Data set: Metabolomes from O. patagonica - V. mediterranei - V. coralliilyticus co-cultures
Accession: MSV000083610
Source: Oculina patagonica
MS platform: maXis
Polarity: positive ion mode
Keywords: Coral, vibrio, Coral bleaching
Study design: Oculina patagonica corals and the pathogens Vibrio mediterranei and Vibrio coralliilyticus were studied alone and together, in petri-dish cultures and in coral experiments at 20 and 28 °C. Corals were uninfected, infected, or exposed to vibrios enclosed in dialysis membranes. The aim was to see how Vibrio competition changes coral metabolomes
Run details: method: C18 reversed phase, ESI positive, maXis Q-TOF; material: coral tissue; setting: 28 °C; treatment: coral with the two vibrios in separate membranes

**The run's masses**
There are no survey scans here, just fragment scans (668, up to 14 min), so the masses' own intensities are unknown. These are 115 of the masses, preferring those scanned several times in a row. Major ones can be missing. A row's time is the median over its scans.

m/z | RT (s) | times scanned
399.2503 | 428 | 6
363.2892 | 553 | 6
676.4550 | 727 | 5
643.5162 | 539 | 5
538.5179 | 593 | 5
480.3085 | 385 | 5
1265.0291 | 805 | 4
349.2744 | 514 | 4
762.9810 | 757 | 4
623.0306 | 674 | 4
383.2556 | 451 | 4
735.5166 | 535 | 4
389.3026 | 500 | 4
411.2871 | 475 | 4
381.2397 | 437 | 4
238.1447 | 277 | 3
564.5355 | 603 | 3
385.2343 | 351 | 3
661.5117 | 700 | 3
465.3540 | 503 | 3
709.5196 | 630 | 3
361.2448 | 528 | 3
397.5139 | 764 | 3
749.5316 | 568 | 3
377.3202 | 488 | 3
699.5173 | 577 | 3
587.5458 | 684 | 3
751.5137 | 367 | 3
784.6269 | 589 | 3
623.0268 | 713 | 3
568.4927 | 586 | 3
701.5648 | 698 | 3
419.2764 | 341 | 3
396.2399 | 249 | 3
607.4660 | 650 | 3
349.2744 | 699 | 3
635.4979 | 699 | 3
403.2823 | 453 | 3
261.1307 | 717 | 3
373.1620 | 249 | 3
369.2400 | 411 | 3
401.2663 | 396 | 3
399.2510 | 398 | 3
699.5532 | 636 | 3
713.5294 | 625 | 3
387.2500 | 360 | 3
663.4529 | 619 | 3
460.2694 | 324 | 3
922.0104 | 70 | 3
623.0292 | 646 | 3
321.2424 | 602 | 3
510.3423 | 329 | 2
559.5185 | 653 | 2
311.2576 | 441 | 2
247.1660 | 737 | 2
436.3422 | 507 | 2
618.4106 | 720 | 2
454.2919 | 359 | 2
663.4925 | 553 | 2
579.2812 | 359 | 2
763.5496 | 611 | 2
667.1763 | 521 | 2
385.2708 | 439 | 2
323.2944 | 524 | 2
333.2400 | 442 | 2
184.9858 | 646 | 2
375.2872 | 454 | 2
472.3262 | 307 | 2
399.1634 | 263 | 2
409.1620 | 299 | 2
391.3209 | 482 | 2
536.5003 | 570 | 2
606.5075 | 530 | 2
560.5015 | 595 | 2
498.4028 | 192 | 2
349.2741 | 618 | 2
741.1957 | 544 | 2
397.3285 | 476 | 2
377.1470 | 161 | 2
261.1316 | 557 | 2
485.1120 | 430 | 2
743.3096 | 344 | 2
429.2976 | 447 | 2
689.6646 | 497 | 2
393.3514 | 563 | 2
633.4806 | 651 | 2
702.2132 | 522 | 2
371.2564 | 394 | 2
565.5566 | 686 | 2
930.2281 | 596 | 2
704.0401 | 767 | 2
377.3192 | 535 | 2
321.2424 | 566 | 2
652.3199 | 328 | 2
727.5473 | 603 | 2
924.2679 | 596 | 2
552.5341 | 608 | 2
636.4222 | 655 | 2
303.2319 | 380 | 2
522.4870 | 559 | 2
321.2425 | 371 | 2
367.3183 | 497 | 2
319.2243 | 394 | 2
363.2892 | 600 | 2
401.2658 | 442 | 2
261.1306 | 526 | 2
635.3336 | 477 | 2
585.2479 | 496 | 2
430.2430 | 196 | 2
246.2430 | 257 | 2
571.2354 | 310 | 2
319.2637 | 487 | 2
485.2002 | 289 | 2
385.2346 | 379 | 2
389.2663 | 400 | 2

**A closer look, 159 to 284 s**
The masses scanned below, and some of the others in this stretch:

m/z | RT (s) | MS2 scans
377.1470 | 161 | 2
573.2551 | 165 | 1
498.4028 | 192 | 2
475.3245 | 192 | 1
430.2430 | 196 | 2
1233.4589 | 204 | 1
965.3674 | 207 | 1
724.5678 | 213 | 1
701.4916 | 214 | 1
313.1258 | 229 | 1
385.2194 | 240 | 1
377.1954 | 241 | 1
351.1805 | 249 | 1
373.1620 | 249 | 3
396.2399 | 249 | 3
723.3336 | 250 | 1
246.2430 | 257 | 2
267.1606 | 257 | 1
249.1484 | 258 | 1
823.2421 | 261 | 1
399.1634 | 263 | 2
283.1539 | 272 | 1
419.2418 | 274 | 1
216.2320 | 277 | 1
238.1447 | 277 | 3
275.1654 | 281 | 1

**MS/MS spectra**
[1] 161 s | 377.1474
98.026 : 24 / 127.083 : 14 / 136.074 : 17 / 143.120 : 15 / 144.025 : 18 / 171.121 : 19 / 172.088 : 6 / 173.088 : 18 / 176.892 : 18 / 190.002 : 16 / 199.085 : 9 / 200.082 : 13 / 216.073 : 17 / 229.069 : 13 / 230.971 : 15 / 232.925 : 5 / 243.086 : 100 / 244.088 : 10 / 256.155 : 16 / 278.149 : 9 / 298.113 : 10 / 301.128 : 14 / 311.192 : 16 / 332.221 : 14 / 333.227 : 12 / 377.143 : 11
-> [M+H]+ of C17H20N4O6; best candidate, uncertain: Riboflavin, Cc1cc2nc3c(=O)[nH]c(=O)nc-3n(CC(O)C(O)C(O)CO)c2cc1C.

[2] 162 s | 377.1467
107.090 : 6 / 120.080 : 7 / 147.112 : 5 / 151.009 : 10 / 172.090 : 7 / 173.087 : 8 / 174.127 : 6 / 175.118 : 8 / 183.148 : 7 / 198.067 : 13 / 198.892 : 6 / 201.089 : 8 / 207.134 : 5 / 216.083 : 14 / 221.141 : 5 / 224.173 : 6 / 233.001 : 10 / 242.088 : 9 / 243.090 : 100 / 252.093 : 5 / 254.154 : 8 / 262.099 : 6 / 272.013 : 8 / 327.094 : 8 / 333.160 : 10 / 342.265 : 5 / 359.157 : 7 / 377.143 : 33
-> [M+H]+ of C17H20N4O6; best candidate, uncertain: Riboflavin, Cc1cc2nc3c(=O)[nH]c(=O)nc-3n(CC(O)C(O)C(O)CO)c2cc1C. Estimated probability 0.61. Class: Pteridines and derivatives.
Candidates for C17H20N4O6 [M+H]+, with the chance of each: Riboflavin, Cc1cc2nc3c(=O)[nH]c(=O)nc-3n(CC(O)C(O)C(O)CO)c2cc1C, p=0.61; Cc1ccc2c(nc3c(=O)[nH]c(=O)nc-3n2CC(O)C(O)C(O)CO)c1C, p=0.06; other, p=0.33
Fragment ions: 120.080 C8H10N+; 147.112 C6H15N2O2+; 174.127 C12H16N+; 175.118 C6H15N4O2+; 198.067 C11H8N3O+; 262.099 C16H12N3O+; 377.143 precursor

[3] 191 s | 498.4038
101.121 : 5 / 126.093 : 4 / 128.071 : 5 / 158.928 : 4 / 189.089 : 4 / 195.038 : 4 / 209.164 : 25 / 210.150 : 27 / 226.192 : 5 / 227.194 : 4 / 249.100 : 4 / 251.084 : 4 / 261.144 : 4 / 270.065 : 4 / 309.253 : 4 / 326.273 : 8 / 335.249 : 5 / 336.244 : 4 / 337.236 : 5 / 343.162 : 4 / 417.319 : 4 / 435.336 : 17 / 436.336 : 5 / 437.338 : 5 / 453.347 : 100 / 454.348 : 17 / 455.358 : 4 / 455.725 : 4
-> Best ion formula, uncertain: C31H52N3O2+. Estimated probability 0.58.
Candidates for C31H51N3O2 [M+H]+, with the chance of each: CCC(C)C1=NC2CCC34CC35C(=O)CC3(C)C(C(C)N(C)C)C(O)CC3(C)C5CCC4C2(C)CN1, p=0.29; CCC(C)C1=NC2CC=C3CC4C(=O)CC5(C)C(C(C)N(C)C)C(O)CC5(C)C4CCC3C2(C)CN1, p=0.14; CC(C)C1=NC2CCC34CC35C(=O)CC3(C)C(C(C)N(C)C)C(O)CC3(C)C5CCC4C2(C)CN1C, p=0.12; other, p=0.45
Fragment ions: 126.093 C7H12NO+; 128.071 C6H10NO2+; 209.164 C12H21N2O+; 210.150 C12H20NO2+; 226.192 C12H24N3O+; 309.253 C18H33N2O2+; 435.336 C29H43N2O+; 436.336 C28H42N3O+; 453.347 C29H45N2O2+ (C2H7N lost)

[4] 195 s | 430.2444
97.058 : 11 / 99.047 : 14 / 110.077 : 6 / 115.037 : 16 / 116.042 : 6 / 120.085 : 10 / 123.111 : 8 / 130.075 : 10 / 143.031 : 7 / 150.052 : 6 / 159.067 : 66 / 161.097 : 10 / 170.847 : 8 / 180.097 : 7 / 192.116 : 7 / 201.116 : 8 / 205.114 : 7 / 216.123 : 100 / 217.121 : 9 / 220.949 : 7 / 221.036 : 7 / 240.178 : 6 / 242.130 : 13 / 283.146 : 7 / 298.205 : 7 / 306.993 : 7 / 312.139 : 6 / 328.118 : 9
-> [M+H]+ of C21H35NO8, probably COC(=O)CCC(=O)OCCN1C(C)(C)CC(OC(=O)CCC(=O)OC)CC1(C)C. This scan alone may not settle the call. Estimated probability 0.73.
Candidates for C21H35NO8 [M+H]+, with the chance of each: COC(=O)CCC(=O)OCCN1C(C)(C)CC(OC(=O)CCC(=O)OC)CC1(C)C, p=0.73; other, p=0.27
Fragment ions: 161.097 C11H13O+; 216.123 C10H18NO4+; 217.121 C14H17O2+

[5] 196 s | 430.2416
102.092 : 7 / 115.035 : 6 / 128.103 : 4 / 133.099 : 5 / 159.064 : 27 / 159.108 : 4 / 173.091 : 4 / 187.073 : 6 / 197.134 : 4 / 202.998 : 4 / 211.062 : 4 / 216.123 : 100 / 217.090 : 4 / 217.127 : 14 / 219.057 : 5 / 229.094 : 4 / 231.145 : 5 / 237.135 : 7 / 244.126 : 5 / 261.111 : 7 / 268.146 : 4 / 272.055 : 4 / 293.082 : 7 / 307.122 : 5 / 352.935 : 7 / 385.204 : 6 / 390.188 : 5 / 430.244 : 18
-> [M+H]+ of C21H35NO8, probably COC(=O)CCC(=O)OCCN1C(C)(C)CC(OC(=O)CCC(=O)OC)CC1(C)C. This scan alone may not settle the call. Estimated probability 0.73.
Candidates for C21H35NO8 [M+H]+, with the chance of each: COC(=O)CCC(=O)OCCN1C(C)(C)CC(OC(=O)CCC(=O)OC)CC1(C)C, p=0.73; other, p=0.27
Fragment ions: 102.092 C5H12NO+; 197.134 C15H17+; 211.062 C10H11O5+; 216.123 C10H18NO4+; 237.135 C10H21O6+; 430.244 precursor

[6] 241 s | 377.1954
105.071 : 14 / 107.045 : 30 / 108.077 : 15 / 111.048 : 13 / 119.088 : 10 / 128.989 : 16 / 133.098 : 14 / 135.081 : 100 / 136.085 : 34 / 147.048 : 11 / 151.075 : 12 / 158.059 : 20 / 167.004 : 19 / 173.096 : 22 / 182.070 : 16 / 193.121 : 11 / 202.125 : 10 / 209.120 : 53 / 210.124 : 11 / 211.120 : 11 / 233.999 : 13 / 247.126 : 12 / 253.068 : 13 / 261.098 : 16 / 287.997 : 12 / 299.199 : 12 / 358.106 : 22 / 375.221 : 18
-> [M+H]+ of C21H28O6, probably Bisphenol A bis(2,3-dihydroxypropyl) ether, CC(C)(c1ccc(OCC(O)CO)cc1)c1ccc(OCC(O)CO)cc1. Much of the strong signal is not assigned to this ion.

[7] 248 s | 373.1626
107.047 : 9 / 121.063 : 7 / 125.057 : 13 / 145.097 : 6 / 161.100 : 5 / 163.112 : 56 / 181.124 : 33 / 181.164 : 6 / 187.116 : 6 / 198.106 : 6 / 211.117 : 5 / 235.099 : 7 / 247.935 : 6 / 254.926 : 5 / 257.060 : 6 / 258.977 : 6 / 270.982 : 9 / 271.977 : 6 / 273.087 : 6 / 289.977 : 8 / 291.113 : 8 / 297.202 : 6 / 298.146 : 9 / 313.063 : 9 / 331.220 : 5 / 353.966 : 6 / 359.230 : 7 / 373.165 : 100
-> Best ion formula, uncertain: C19H26NaO6+. Estimated probability 0.58.
Fragment ions: 107.047 C5H8NaO+; 121.063 C6H10NaO+; 125.057 C5H10NaO2+; 163.112 C11H15O+; 181.124 C11H17O2+; 211.117 C8H19O6+; 235.099 C13H15O4+; 373.165 precursor

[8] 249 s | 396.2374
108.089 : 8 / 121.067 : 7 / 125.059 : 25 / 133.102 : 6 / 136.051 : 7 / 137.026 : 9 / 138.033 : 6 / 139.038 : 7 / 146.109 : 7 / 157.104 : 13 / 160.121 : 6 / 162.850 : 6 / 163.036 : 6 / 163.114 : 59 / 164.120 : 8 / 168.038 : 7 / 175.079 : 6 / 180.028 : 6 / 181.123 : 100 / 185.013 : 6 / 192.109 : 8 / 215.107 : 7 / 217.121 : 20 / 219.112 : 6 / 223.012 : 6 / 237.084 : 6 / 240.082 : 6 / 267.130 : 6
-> Small ions: 133.102 C10H13+.

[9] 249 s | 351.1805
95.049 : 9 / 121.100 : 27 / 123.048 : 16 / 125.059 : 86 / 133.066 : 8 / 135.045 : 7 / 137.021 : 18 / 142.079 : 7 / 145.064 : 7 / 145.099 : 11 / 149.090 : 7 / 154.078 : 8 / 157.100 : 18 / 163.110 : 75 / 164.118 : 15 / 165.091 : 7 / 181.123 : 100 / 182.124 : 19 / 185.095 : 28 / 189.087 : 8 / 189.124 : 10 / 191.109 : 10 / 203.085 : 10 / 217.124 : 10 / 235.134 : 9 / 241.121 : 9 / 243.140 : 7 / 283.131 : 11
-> Best ion formula, uncertain: C19H27O6+. Another ion of the same compound would help confirm this. Estimated probability 0.78.
Fragment ions: 95.049 C6H7O+; 125.059 C7H9O2+; 133.066 C9H9O+; 135.045 C8H7O2+; 145.064 C10H9O+; 157.100 C12H13+; 165.091 C10H13O2+; 181.123 C11H17O2+; 185.095 C13H13O+; 203.085 C16H11+; 217.124 C14H17O2+; 235.134 C14H19O3+; 241.121 C16H17O2+; 243.140 C16H19O2+; 283.131 C18H19O3+

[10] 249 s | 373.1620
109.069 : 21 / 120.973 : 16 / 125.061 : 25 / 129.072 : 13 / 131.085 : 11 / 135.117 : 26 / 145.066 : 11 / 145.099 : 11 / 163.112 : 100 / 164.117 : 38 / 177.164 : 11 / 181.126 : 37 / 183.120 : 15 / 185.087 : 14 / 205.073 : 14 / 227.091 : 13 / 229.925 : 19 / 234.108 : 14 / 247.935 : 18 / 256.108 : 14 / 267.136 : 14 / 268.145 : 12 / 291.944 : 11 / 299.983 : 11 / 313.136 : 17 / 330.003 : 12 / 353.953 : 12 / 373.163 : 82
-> Best ion formula, uncertain: C19H26NaO6+. Estimated probability 0.76.
Candidates for C19H26O6 [M+Na]+, with the chance of each: calonectrin, CC(=O)OCC12CCC(C)=CC1OC1C(OC(C)=O)CC2(C)C12CO2, p=0.06; 4-O-Acetyl-6-desoxychamissonolide, C=C1C(=O)OC2CC(C)C3C(OC(C)=O)CC(OC(C)=O)C3(C)CC12, p=0.04; other, p=0.90
Fragment ions: 125.061 C7H9O2+; 131.085 C10H11+; 135.117 C10H15+; 163.112 C11H15O+; 177.164 C13H21+; 373.163 precursor

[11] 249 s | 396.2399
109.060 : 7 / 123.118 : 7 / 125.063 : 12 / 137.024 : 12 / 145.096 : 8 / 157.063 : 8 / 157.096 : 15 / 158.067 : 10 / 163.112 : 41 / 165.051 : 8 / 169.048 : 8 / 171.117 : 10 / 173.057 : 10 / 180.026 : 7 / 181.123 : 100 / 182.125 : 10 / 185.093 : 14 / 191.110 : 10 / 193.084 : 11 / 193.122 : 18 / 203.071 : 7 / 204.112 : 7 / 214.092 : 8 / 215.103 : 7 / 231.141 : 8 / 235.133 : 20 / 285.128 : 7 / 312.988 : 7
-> Small ions: 171.117 C13H15+, 145.096 C6H13N2O2+, 123.118 C9H15+.

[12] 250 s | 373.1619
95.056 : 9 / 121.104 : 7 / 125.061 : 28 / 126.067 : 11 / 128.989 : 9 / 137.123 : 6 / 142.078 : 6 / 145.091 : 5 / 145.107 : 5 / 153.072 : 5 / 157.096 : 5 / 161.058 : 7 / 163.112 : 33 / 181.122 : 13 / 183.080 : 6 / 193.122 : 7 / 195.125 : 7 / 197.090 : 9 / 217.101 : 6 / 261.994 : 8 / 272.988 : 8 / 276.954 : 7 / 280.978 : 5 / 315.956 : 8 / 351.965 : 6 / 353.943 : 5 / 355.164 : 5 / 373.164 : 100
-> Best ion formula, uncertain: C19H26NaO6+.

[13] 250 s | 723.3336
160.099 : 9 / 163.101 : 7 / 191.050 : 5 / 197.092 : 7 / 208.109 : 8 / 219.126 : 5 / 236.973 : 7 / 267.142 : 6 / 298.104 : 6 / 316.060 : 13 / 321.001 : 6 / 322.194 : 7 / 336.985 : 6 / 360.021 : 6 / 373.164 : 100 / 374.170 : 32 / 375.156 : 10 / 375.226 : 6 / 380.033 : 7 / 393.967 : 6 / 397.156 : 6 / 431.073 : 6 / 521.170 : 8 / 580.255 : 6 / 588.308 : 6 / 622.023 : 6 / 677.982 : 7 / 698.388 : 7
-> Best ion formula, uncertain: C38H52NaO12+. Estimated probability 0.61.
Fragment ions: 197.092 C12H14NaO+; 267.142 C11H23O7+; 375.156 C22H24NaO4+; 521.170 C25H29O12+

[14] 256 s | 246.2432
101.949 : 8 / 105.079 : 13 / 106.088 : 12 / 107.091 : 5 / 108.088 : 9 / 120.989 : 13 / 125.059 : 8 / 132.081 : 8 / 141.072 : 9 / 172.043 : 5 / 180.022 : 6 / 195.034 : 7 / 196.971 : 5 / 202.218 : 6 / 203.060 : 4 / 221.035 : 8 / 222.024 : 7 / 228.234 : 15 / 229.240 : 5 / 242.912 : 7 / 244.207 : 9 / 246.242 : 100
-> The ion is C14H32NO2+. This scan alone may not settle the call.

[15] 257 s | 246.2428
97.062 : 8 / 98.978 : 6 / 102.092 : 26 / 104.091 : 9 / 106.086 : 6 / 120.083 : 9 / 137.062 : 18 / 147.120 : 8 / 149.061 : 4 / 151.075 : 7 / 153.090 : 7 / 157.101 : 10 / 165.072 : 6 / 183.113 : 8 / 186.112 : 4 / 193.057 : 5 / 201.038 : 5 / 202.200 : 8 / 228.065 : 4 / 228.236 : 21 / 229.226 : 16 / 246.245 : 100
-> Small ions: 106.086 C4H12NO2+, 102.092 C5H12NO+.

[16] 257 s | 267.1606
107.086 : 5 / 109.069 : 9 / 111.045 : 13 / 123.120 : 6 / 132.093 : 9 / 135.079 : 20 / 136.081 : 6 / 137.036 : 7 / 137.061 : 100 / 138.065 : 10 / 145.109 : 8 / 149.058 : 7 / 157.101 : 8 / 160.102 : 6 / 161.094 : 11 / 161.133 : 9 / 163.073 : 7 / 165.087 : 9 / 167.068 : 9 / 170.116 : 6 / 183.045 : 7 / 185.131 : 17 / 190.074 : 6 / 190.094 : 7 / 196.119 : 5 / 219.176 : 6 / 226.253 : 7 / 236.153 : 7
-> The ion is C15H23O4+. This scan alone may not settle the call. Estimated probability 0.94.
Fragment ions: 107.086 C8H11+; 111.045 C6H7O2+; 137.061 C8H9O2+; 157.101 C12H13+; 161.133 C12H17+; 185.131 C14H17+

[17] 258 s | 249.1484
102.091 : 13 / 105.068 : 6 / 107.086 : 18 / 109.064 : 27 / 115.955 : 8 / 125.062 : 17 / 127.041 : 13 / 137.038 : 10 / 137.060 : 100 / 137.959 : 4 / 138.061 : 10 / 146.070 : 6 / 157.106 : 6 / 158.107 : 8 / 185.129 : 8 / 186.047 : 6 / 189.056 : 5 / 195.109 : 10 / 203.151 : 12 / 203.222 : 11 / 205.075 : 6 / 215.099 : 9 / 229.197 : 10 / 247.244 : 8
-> C15H21O3+; most likely C15H20O3 as [M+H]+. No structure assigned. Estimated probability 0.72.
Fragment ions: 107.086 C8H11+; 109.064 C7H9O+; 137.060 C8H9O2+

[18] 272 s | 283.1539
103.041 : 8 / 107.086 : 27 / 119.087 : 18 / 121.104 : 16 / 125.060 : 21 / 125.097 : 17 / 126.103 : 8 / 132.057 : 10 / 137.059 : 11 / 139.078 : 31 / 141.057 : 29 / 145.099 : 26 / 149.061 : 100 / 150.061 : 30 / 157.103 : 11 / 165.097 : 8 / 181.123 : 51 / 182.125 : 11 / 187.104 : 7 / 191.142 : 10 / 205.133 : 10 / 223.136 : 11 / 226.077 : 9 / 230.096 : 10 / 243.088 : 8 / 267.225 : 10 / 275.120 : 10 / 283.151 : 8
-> C15H23O5+; most likely C15H22O5 as [M+H]+. No structure assigned. Estimated probability 0.84.
Fragment ions: 107.086 C8H11+; 125.060 C7H9O2+; 125.097 C8H13O+; 137.059 C8H9O2+; 149.061 C9H9O2+; 157.103 C12H13+; 181.123 C11H17O2+; 191.142 C13H19O+ (C2H4O4 lost); 283.151 precursor

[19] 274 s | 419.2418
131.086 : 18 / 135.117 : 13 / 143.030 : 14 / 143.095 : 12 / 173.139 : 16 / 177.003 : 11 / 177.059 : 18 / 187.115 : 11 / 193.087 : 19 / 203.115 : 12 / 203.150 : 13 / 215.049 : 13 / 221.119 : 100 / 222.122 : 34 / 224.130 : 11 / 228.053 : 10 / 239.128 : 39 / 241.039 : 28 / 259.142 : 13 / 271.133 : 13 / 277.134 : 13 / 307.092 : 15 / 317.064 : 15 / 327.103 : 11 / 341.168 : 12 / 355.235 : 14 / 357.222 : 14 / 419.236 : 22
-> Small ions: 135.117 C10H15+, 131.086 C10H11+.

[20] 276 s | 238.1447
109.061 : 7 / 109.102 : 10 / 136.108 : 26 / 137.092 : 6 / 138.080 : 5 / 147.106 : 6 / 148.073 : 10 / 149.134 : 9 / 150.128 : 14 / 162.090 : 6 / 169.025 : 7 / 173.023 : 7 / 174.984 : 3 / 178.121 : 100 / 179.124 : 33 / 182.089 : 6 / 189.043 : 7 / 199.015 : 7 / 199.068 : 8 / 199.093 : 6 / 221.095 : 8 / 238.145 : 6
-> C13H20NO3+; most likely C13H19NO3 as [M+H]+. No structure assigned. This scan alone may not settle the call. Estimated probability 0.79.
Fragment ions: 109.102 C8H13+; 149.134 C11H17+ (C2H3NO3 lost); 150.128 C10H16N+ (C3H4O3 lost); 162.090 C10H12NO+ (C3H8O2 lost); 178.121 C11H16NO+ (C2H4O2 lost); 238.145 precursor

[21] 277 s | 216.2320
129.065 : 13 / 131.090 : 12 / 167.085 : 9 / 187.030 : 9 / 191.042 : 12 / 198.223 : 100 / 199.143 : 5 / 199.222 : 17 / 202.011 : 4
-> C13H30NO+; most likely C13H29NO as [M+H]+. No structure assigned. Estimated probability 0.76.
Fragment ions: 198.223 C13H28N+ (H2O lost)

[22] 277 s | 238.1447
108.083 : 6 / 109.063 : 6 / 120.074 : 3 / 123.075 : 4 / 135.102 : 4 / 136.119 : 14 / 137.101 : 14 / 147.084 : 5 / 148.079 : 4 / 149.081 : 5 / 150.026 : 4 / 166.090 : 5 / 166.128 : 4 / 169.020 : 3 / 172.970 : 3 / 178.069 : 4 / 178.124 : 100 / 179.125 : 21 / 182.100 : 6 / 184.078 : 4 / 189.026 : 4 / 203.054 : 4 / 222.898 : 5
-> C13H20NO3+; most likely C13H19NO3 as [M+H]+. No structure assigned. This scan alone may not settle the call. Estimated probability 0.83.
Fragment ions: 135.102 C6H15O3+; 178.124 C11H16NO+ (C2H4O2 lost)

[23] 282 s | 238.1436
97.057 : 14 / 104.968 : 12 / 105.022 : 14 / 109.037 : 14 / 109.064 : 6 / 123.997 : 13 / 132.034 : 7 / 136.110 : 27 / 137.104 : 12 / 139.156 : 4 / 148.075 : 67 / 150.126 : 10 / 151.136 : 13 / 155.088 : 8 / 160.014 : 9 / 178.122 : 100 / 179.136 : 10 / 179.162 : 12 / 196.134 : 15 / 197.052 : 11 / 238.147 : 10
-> Best ion formula, uncertain: C13H20NO3+. Estimated probability 0.77.
Fragment ions: 109.064 C7H9O+; 148.075 C9H10NO+ (C4H10O2 lost); 178.122 C11H16NO+ (C2H4O2 lost); 196.134 C11H18NO2+ (C2H2O lost)

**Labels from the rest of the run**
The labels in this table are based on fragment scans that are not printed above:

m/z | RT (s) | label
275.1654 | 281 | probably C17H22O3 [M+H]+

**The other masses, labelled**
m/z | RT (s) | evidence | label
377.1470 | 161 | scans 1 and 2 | tentatively Riboflavin, C17H20N4O6 [M+H]+
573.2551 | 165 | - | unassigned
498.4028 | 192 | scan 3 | tentatively C31H52N3O2+
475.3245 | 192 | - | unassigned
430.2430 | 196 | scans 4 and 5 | likely COC(=O)CCC(=O)OCCN1C(C)(C)CC(OC(=O)CCC(=O)OC)CC1(C)C, C21H35NO8 [M+H]+, usually a lab contaminant
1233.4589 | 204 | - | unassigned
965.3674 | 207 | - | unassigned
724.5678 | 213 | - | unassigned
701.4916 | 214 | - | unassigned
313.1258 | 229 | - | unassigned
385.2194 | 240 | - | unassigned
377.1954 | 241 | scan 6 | likely Bisphenol A bis(2,3-dihydroxypropyl) ether, C21H28O6 [M+H]+ (the spectrum may be mixed), usually a lab contaminant
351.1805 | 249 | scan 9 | tentatively C19H27O6+
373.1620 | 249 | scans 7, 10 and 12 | tentatively C19H26NaO6+
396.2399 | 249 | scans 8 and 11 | unassigned
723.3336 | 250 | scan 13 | tentatively C38H52NaO12+
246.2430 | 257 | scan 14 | probably C14H32NO2+
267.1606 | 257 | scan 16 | probably C15H23O4+
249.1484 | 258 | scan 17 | probably C15H20O3 [M+H]+
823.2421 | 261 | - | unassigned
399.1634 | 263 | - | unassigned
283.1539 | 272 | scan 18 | probably C15H22O5 [M+H]+
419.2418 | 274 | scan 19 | unassigned
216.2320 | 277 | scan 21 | probably C13H29NO [M+H]+
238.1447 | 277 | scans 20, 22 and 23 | probably C13H19NO3 [M+H]+